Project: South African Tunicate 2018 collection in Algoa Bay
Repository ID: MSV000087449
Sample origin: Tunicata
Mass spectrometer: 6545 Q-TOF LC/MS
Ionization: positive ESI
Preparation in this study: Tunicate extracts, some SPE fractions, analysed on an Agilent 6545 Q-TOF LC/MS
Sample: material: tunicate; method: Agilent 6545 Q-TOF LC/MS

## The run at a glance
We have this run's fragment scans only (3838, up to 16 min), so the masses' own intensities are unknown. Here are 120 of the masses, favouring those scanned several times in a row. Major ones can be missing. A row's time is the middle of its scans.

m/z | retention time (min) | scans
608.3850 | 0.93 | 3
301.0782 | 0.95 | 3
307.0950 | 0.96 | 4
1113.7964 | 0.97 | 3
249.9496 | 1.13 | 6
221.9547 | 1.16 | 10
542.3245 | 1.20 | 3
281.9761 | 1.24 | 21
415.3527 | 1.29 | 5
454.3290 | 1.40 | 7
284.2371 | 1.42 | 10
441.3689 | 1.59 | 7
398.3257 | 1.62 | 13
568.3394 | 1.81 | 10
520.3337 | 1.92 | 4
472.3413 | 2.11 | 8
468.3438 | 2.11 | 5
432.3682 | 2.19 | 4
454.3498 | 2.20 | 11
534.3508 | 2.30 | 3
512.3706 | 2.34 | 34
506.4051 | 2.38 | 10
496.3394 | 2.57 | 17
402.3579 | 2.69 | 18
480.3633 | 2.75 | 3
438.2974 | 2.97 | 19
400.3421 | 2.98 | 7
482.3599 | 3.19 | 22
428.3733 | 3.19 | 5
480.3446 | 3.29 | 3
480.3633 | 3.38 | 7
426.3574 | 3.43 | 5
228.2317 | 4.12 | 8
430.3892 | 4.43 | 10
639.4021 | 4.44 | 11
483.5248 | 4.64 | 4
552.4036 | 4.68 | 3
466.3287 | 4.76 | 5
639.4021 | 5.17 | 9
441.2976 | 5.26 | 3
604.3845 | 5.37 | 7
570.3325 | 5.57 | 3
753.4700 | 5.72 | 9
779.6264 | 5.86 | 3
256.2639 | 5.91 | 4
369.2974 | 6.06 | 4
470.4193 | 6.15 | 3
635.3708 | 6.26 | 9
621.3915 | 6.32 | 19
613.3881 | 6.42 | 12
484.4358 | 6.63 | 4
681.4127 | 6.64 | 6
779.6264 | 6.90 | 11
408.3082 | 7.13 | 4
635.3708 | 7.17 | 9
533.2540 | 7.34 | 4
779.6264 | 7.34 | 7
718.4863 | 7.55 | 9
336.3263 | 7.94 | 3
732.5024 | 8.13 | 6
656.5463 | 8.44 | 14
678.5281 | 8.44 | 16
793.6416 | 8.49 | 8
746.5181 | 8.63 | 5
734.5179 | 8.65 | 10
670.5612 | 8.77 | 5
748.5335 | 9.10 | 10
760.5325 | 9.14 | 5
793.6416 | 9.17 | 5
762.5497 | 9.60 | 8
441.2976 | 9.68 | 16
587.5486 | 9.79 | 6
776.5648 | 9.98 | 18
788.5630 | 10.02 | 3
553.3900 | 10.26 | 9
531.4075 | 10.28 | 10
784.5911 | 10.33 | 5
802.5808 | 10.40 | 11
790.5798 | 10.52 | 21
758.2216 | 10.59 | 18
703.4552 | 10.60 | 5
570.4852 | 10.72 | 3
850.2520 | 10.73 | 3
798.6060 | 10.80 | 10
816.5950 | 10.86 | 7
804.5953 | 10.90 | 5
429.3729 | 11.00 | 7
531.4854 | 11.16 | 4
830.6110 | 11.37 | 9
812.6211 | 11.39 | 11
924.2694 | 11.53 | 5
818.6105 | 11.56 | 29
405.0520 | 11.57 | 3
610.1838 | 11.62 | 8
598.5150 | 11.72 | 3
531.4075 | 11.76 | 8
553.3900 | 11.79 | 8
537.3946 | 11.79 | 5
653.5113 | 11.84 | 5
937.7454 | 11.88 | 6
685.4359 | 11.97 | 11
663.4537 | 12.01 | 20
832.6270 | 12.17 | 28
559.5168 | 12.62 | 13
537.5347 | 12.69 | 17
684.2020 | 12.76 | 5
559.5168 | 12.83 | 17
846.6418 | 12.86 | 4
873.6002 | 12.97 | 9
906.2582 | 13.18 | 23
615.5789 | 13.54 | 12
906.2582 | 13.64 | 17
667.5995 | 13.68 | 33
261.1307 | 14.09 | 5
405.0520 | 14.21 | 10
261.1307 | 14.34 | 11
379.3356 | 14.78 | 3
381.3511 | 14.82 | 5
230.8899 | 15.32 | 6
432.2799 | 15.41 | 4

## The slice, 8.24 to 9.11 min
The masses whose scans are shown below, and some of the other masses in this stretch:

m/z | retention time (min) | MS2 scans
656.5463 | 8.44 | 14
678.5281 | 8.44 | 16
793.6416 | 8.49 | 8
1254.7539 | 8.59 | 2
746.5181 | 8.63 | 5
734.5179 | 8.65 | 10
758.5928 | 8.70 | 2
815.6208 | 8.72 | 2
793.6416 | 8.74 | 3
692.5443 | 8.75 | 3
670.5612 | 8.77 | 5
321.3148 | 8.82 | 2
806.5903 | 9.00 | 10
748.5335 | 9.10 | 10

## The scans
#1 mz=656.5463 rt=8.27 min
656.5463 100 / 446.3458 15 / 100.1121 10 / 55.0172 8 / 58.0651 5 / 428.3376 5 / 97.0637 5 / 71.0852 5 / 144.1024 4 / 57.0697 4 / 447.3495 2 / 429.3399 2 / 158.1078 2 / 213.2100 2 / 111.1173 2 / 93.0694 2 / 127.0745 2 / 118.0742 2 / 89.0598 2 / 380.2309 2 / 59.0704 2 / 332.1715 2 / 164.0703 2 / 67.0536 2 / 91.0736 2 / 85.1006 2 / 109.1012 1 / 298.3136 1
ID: [M+H]+ of DGTS 28:0, C38H73NO7 (rule-based lipid annotation).
Assigned peaks:
  55.0172 C3H3O+
  57.0697 C4H9+
  58.0651 C3H8N+
  67.0536 C5H7+
  71.0852 C5H11+
  85.1006 C6H13+
  93.0694 C7H9+
  97.0637 C6H9O+
  100.1121 C6H14N+
  109.1012 C8H13+
  111.1173 C8H15+
  127.0745 C7H11O2+
  144.1024 C7H14NO2+
  164.0703 C9H10NO2+
  332.1715 C15H26NO7+
  428.3376 C24H46NO5+
  446.3458 C24H48NO6+
  656.5463 C38H74NO7+ (precursor)

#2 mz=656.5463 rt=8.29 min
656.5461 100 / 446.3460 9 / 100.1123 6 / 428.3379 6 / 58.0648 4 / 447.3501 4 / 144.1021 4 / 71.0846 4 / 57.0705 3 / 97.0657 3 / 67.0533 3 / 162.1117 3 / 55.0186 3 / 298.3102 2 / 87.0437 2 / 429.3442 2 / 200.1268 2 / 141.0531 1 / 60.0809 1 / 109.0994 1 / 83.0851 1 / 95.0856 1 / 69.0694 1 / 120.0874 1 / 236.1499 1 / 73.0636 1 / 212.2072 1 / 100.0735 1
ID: DGTS or DGTA betaine lipid; DGTS 28:0; C38H73NO7; [M+H]+.
Assigned peaks:
  55.0186 C3H3O+
  57.0705 C4H9+
  58.0648 C3H8N+
  67.0533 C5H7+
  69.0694 C5H9+
  71.0846 C5H11+
  83.0851 C6H11+
  87.0437 C4H7O2+
  95.0856 C7H11+
  97.0657 C6H9O+
  100.1123 C6H14N+
  144.1021 C7H14NO2+
  162.1117 C7H16NO3+
  236.1499 C10H22NO5+
  298.3102 C19H40NO+
  428.3379 C24H46NO5+
  446.3460 C24H48NO6+
  656.5461 C38H74NO7+ (precursor)

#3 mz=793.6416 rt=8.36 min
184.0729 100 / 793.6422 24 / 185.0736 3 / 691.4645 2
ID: Likely formula C43H86NO8P ([M+NH4]+, ion C43H90N2O8P+). Class: Glycerophospholipids.
Assigned peaks:
  184.0729 C5H15NO4P+
  793.6422 C43H90N2O8P+ (precursor)

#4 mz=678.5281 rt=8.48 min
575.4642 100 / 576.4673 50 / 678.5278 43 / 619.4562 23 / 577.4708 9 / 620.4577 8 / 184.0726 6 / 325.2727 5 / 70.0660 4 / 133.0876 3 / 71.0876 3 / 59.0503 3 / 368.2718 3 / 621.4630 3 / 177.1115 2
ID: This mass peaks at the same time as that of scan 1, and the two masses fit one molecule, C38H73NO7, as [M+H]+ there and [M+Na]+ here. That would make the ion C38H73NNaO7+.
Assigned peaks:
  619.4562 C35H64NaO7+ loss of C3H9N
  678.5278 C38H73NNaO7+ (precursor)

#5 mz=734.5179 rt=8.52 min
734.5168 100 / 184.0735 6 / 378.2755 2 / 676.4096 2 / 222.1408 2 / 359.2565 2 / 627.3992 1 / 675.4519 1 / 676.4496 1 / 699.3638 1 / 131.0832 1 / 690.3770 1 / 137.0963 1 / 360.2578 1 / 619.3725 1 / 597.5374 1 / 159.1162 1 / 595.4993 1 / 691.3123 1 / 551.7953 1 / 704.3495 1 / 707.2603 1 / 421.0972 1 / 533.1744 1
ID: Small ions: 159.1162 C12H15+, 137.0963 C9H13O+.

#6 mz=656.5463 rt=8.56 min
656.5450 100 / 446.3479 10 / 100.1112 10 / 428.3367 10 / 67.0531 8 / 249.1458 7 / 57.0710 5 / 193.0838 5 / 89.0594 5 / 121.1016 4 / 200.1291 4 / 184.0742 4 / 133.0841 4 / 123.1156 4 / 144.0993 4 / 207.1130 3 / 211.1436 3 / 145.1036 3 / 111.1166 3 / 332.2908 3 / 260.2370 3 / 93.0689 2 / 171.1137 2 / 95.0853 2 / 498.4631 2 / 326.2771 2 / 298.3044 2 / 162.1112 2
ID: Small ions: 121.1016 C9H13+, 111.1166 C8H15+, 100.1112 C6H14N+, 95.0853 C7H11+, 93.0689 C7H9+, 89.0594 C4H9O2+.

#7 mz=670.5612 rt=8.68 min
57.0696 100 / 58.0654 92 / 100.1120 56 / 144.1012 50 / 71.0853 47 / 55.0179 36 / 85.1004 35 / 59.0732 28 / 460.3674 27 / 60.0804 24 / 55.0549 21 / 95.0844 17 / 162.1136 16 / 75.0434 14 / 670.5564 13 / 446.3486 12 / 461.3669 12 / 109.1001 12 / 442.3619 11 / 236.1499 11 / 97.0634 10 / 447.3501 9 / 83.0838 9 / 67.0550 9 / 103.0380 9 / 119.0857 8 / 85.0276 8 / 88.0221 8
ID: DGTS 29:0, C39H75NO7, [M+H]+; DGTS or DGTA betaine lipid by its class-specific fragments.
Assigned peaks:
  55.0179 C3H3O+
  55.0549 C4H7+
  57.0696 C4H9+
  58.0654 C3H8N+
  67.0550 C5H7+
  71.0853 C5H11+
  75.0434 C3H7O2+
  85.0276 C4H5O2+
  85.1004 C6H13+
  100.1120 C6H14N+
  103.0380 C4H7O3+
  119.0857 C9H11+
  144.1012 C7H14NO2+
  236.1499 C10H22NO5+
  446.3486 C24H48NO6+
  670.5564 C39H76NO7+ (precursor)

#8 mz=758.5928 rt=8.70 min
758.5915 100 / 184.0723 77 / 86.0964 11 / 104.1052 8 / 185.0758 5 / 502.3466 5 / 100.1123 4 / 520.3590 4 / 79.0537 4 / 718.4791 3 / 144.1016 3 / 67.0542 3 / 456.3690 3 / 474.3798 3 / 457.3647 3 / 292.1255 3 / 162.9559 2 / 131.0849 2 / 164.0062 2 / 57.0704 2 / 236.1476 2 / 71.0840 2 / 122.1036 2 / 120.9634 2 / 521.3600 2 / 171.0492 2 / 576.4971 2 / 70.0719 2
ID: Small ions: 100.1123 C6H14N+, 86.0964 C5H12N+.

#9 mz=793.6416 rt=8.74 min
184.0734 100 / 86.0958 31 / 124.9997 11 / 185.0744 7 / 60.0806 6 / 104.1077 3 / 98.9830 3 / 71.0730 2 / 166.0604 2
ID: Likely formula C43H86NO8P ([M+NH4]+, ion C43H90N2O8P+). Class: Glycerophospholipids.
Assigned peaks:
  60.0806 C3H10N+
  86.0958 C5H12N+
  124.9997 C2H6O4P+
  184.0734 C5H15NO4P+

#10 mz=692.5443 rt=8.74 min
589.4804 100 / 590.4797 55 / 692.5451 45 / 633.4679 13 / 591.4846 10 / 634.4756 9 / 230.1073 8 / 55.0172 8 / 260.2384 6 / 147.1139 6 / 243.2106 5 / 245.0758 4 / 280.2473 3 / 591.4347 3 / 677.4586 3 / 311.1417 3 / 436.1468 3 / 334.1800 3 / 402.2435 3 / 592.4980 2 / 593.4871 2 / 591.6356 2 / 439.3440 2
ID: Appears at about the same time as scan 7, and together they fit one molecule, C39H75NO7, as [M+H]+ there and [M+Na]+ here. So this ion is probably C39H75NNaO7+.
Assigned peaks:
  55.0172 C3H3O+
  243.2106 C18H27+
  260.2384 C18H30N+
  590.4797 C36H64NO5+
  633.4679 C36H66NaO7+ loss of C3H9N
  692.5451 C39H75NNaO7+ (precursor)

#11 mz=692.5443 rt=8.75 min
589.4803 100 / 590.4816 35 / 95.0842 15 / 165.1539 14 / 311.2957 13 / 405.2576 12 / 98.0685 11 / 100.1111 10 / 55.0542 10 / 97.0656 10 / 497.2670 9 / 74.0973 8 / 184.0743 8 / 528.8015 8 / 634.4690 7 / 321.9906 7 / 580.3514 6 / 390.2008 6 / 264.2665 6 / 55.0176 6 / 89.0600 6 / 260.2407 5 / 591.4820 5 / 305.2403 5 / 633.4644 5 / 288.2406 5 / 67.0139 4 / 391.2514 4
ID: Comes out with scan 7, and the two masses fit one molecule, C39H75NO7, as [M+H]+ there and [M+Na]+ here. So this ion is probably C39H75NNaO7+.
Assigned peaks:
  55.0176 C3H3O+
  55.0542 C4H7+
  74.0973 C4H12N+
  97.0656 C6H9O+
  100.1111 C6H14N+
  264.2665 C16H35NNa+
  311.2957 C20H39O2+

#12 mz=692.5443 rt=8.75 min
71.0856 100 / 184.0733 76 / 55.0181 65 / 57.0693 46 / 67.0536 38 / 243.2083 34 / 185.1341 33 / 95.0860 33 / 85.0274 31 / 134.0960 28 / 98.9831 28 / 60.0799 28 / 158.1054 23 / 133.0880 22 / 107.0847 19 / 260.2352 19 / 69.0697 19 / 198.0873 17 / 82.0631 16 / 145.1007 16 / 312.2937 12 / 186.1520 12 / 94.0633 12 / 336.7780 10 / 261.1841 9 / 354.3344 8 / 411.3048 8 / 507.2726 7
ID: Appears at about the same time as scan 7, and the two masses fit one molecule, C39H75NO7, as [M+H]+ there and [M+Na]+ here. Without that clue: Small ions: 145.1007 C11H13+, 134.0960 C9H12N+, 107.0847 C8H11+, 95.0860 C7H11+, 71.0856 C5H11+, 69.0697 C5H9+, 67.0536 C5H7+, 60.0799 C3H10N+, 57.0693 C4H9+, 55.0181 C3H3O+.

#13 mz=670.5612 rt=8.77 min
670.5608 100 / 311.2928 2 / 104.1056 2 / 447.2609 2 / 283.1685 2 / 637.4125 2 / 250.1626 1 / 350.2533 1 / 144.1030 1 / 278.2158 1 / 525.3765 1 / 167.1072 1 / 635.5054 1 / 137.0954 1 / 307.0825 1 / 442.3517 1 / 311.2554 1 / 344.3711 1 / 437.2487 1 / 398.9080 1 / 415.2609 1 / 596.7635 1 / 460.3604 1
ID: Tentative composition C39H76NO7+.

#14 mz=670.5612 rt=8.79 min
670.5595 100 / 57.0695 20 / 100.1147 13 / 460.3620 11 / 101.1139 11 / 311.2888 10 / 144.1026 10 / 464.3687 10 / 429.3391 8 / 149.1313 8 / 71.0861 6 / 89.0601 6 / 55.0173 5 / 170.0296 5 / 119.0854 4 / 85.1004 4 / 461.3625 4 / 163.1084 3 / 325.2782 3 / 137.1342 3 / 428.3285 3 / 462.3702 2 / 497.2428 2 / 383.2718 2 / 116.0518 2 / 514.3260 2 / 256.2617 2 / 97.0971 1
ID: Tentative composition C39H76NO7+.
Assigned peaks:
  55.0173 C3H3O+
  57.0695 C4H9+
  71.0861 C5H11+
  85.1004 C6H13+
  119.0854 C9H11+
  144.1026 C7H14NO2+
  170.0296 C3H8NO7+
  460.3620 C25H50NO6+
  670.5595 C39H76NO7+ (precursor)

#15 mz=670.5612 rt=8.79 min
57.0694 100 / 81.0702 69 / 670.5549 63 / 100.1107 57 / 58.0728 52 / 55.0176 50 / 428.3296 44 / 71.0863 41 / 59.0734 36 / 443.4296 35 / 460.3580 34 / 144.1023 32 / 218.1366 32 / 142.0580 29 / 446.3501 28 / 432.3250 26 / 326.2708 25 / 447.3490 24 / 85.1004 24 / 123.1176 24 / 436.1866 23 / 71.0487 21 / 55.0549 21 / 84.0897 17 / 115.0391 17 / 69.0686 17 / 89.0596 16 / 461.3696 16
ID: Small ions: 144.1023 C7H14NO2+, 123.1176 C9H15+, 115.0391 C5H7O3+, 89.0596 C4H9O2+, 85.1004 C6H13+, 81.0702 C6H9+, 71.0863 C5H11+, 57.0694 C4H9+, 55.0549 C4H7+, 55.0176 C3H3O+.

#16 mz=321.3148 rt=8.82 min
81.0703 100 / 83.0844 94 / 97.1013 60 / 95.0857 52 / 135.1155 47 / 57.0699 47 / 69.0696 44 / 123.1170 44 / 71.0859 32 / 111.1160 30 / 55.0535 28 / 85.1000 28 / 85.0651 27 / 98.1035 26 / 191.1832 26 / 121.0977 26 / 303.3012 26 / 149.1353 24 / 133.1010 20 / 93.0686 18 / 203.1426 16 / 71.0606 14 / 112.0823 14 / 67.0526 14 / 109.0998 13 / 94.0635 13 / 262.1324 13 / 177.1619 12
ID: Composition C22H41O+; not identified further.
Assigned peaks:
  55.0535 C4H7+
  57.0699 C4H9+
  69.0696 C5H9+
  71.0859 C5H11+
  81.0703 C6H9+
  85.0651 C5H9O+
  95.0857 C7H11+
  97.1013 C7H13+
  111.1160 C8H15+
  123.1170 C9H15+ loss of C13H26O
  133.1010 C10H13+

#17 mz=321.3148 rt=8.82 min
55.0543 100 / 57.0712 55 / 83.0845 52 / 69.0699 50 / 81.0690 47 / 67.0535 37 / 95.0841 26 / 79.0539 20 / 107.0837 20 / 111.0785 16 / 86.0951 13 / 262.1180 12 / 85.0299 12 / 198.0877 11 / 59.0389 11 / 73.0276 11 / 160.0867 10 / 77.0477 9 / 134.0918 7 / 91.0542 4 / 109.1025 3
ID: Small ions: 81.0690 C6H9+, 79.0539 C6H7+, 73.0276 C3H5O2+, 69.0699 C5H9+, 67.0535 C5H7+, 55.0543 C4H7+.

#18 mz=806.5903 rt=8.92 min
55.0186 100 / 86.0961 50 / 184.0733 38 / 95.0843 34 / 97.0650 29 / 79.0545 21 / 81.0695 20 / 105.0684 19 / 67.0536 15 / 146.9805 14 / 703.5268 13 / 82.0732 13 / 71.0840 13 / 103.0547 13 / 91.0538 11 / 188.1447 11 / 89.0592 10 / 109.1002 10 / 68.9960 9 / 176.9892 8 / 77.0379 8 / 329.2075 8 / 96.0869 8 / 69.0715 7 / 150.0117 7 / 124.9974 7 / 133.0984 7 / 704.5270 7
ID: A weak lead: PC 35:1;O2, C43H84NO10P, [M+H]+. This scan alone may not settle the call.
Assigned peaks:
  55.0186 C3H3O+
  67.0536 C5H7+
  77.0379 C6H5+
  79.0545 C6H7+
  81.0695 C6H9+
  86.0961 C5H12N+
  91.0538 C7H7+
  97.0650 C6H9O+
  103.0547 C8H7+
  109.1002 C8H13+
  146.9805 C3HNO6+•
  184.0733 C5H15NO4P+
  329.2075 C14H34O6P+
  703.5268 C39H76O8P+ loss of C4H9NO2

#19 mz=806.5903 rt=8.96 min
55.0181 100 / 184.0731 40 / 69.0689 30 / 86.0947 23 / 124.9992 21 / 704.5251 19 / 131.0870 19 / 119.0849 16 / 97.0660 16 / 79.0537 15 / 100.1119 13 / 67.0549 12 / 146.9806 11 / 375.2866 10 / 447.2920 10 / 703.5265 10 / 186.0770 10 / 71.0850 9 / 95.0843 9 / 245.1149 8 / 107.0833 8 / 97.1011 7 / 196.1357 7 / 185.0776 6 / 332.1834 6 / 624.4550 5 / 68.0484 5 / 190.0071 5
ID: A weak lead: PC 35:1;O2, C43H84NO10P, [M+H]+. This scan alone may not settle the call.
Assigned peaks:
  55.0181 C3H3O+
  67.0549 C5H7+
  68.0484 C4H6N+
  69.0689 C5H9+
  71.0850 C5H11+
  79.0537 C6H7+
  97.1011 C7H13+
  100.1119 C6H14N+
  119.0849 C9H11+
  124.9992 C2H6O4P+
  146.9806 C3HNO6+•
  184.0731 C5H15NO4P+
  245.1149 C8H22O6P+
  332.1834 C12H31NO7P+
  703.5265 C39H76O8P+ loss of C4H9NO2
  704.5251 C38H75NO8P+ loss of C5H10O2

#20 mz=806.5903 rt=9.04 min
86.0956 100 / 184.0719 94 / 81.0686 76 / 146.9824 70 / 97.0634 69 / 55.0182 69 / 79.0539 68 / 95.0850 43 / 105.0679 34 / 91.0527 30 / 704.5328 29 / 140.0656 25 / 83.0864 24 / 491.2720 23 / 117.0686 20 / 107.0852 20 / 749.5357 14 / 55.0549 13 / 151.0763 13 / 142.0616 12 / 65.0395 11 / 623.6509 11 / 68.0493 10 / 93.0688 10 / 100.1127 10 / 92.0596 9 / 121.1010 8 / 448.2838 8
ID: A weak lead: PC 35:1;O2, C43H84NO10P, [M+H]+. This scan alone may not settle the call.
Assigned peaks:
  55.0182 C3H3O+
  55.0549 C4H7+
  65.0395 C5H5+
  68.0493 C4H6N+
  79.0539 C6H7+
  83.0864 C6H11+
  86.0956 C5H12N+
  95.0850 C7H11+
  100.1127 C6H14N+
  107.0852 C8H11+
  121.1010 C9H13+
  448.2838 C22H43NO6P+

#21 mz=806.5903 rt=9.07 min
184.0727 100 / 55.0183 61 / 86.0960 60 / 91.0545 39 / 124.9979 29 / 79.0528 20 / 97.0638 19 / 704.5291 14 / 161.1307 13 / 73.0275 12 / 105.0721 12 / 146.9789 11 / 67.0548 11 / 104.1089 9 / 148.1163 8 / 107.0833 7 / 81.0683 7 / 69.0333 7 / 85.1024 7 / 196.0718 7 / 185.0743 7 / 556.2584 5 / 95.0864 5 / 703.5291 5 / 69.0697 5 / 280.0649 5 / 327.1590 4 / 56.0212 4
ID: Likely the lipid PC 35:1;O2 (C43H84NO10P, [M+H]+).
Assigned peaks:
  55.0183 C3H3O+
  67.0548 C5H7+
  69.0333 C4H5O+
  69.0697 C5H9+
  73.0275 C3H5O2+
  86.0960 C5H12N+
  91.0545 C7H7+
  95.0864 C7H11+
  97.0638 C6H9O+
  146.9789 C3HNO6+•
  184.0727 C5H15NO4P+
  327.1590 C20H23O4+
  703.5291 C39H76O8P+ loss of C4H9NO2

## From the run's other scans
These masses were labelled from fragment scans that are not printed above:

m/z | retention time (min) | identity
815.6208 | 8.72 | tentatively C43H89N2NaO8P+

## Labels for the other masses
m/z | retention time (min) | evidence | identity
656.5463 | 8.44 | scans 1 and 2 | DGTS 28:0, C38H73NO7 [M+H]+
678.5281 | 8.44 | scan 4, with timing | probably [M+Na]+ of the molecule that gives 656.5463 (DGTS 28:0)
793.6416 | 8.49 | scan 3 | probably C43H86NO8P [M+NH4]+
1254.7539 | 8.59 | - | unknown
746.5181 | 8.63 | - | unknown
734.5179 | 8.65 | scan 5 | unknown
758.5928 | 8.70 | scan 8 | unknown
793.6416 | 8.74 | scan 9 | probably C43H86NO8P [M+NH4]+
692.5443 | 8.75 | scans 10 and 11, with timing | probably [M+Na]+ of the molecule that gives 670.5612 (DGTS 29:0)
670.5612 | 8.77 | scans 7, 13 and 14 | DGTS 29:0, C39H75NO7 [M+H]+
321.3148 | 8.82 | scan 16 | C22H41O+
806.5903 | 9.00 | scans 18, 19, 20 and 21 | likely PC 35:1;O2, C43H84NO10P [M+H]+
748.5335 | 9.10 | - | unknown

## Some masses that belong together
- At 8.44 min, 2 masses probably come from one molecule, DGTS 28:0 (C38H73NO7): 656.5463 [M+H]+ and 678.5281 [M+Na]+.
- At 8.77 min, 2 masses probably come from one molecule, DGTS 29:0 (C39H75NO7): 670.5612 [M+H]+ and 692.5443 [M+Na]+.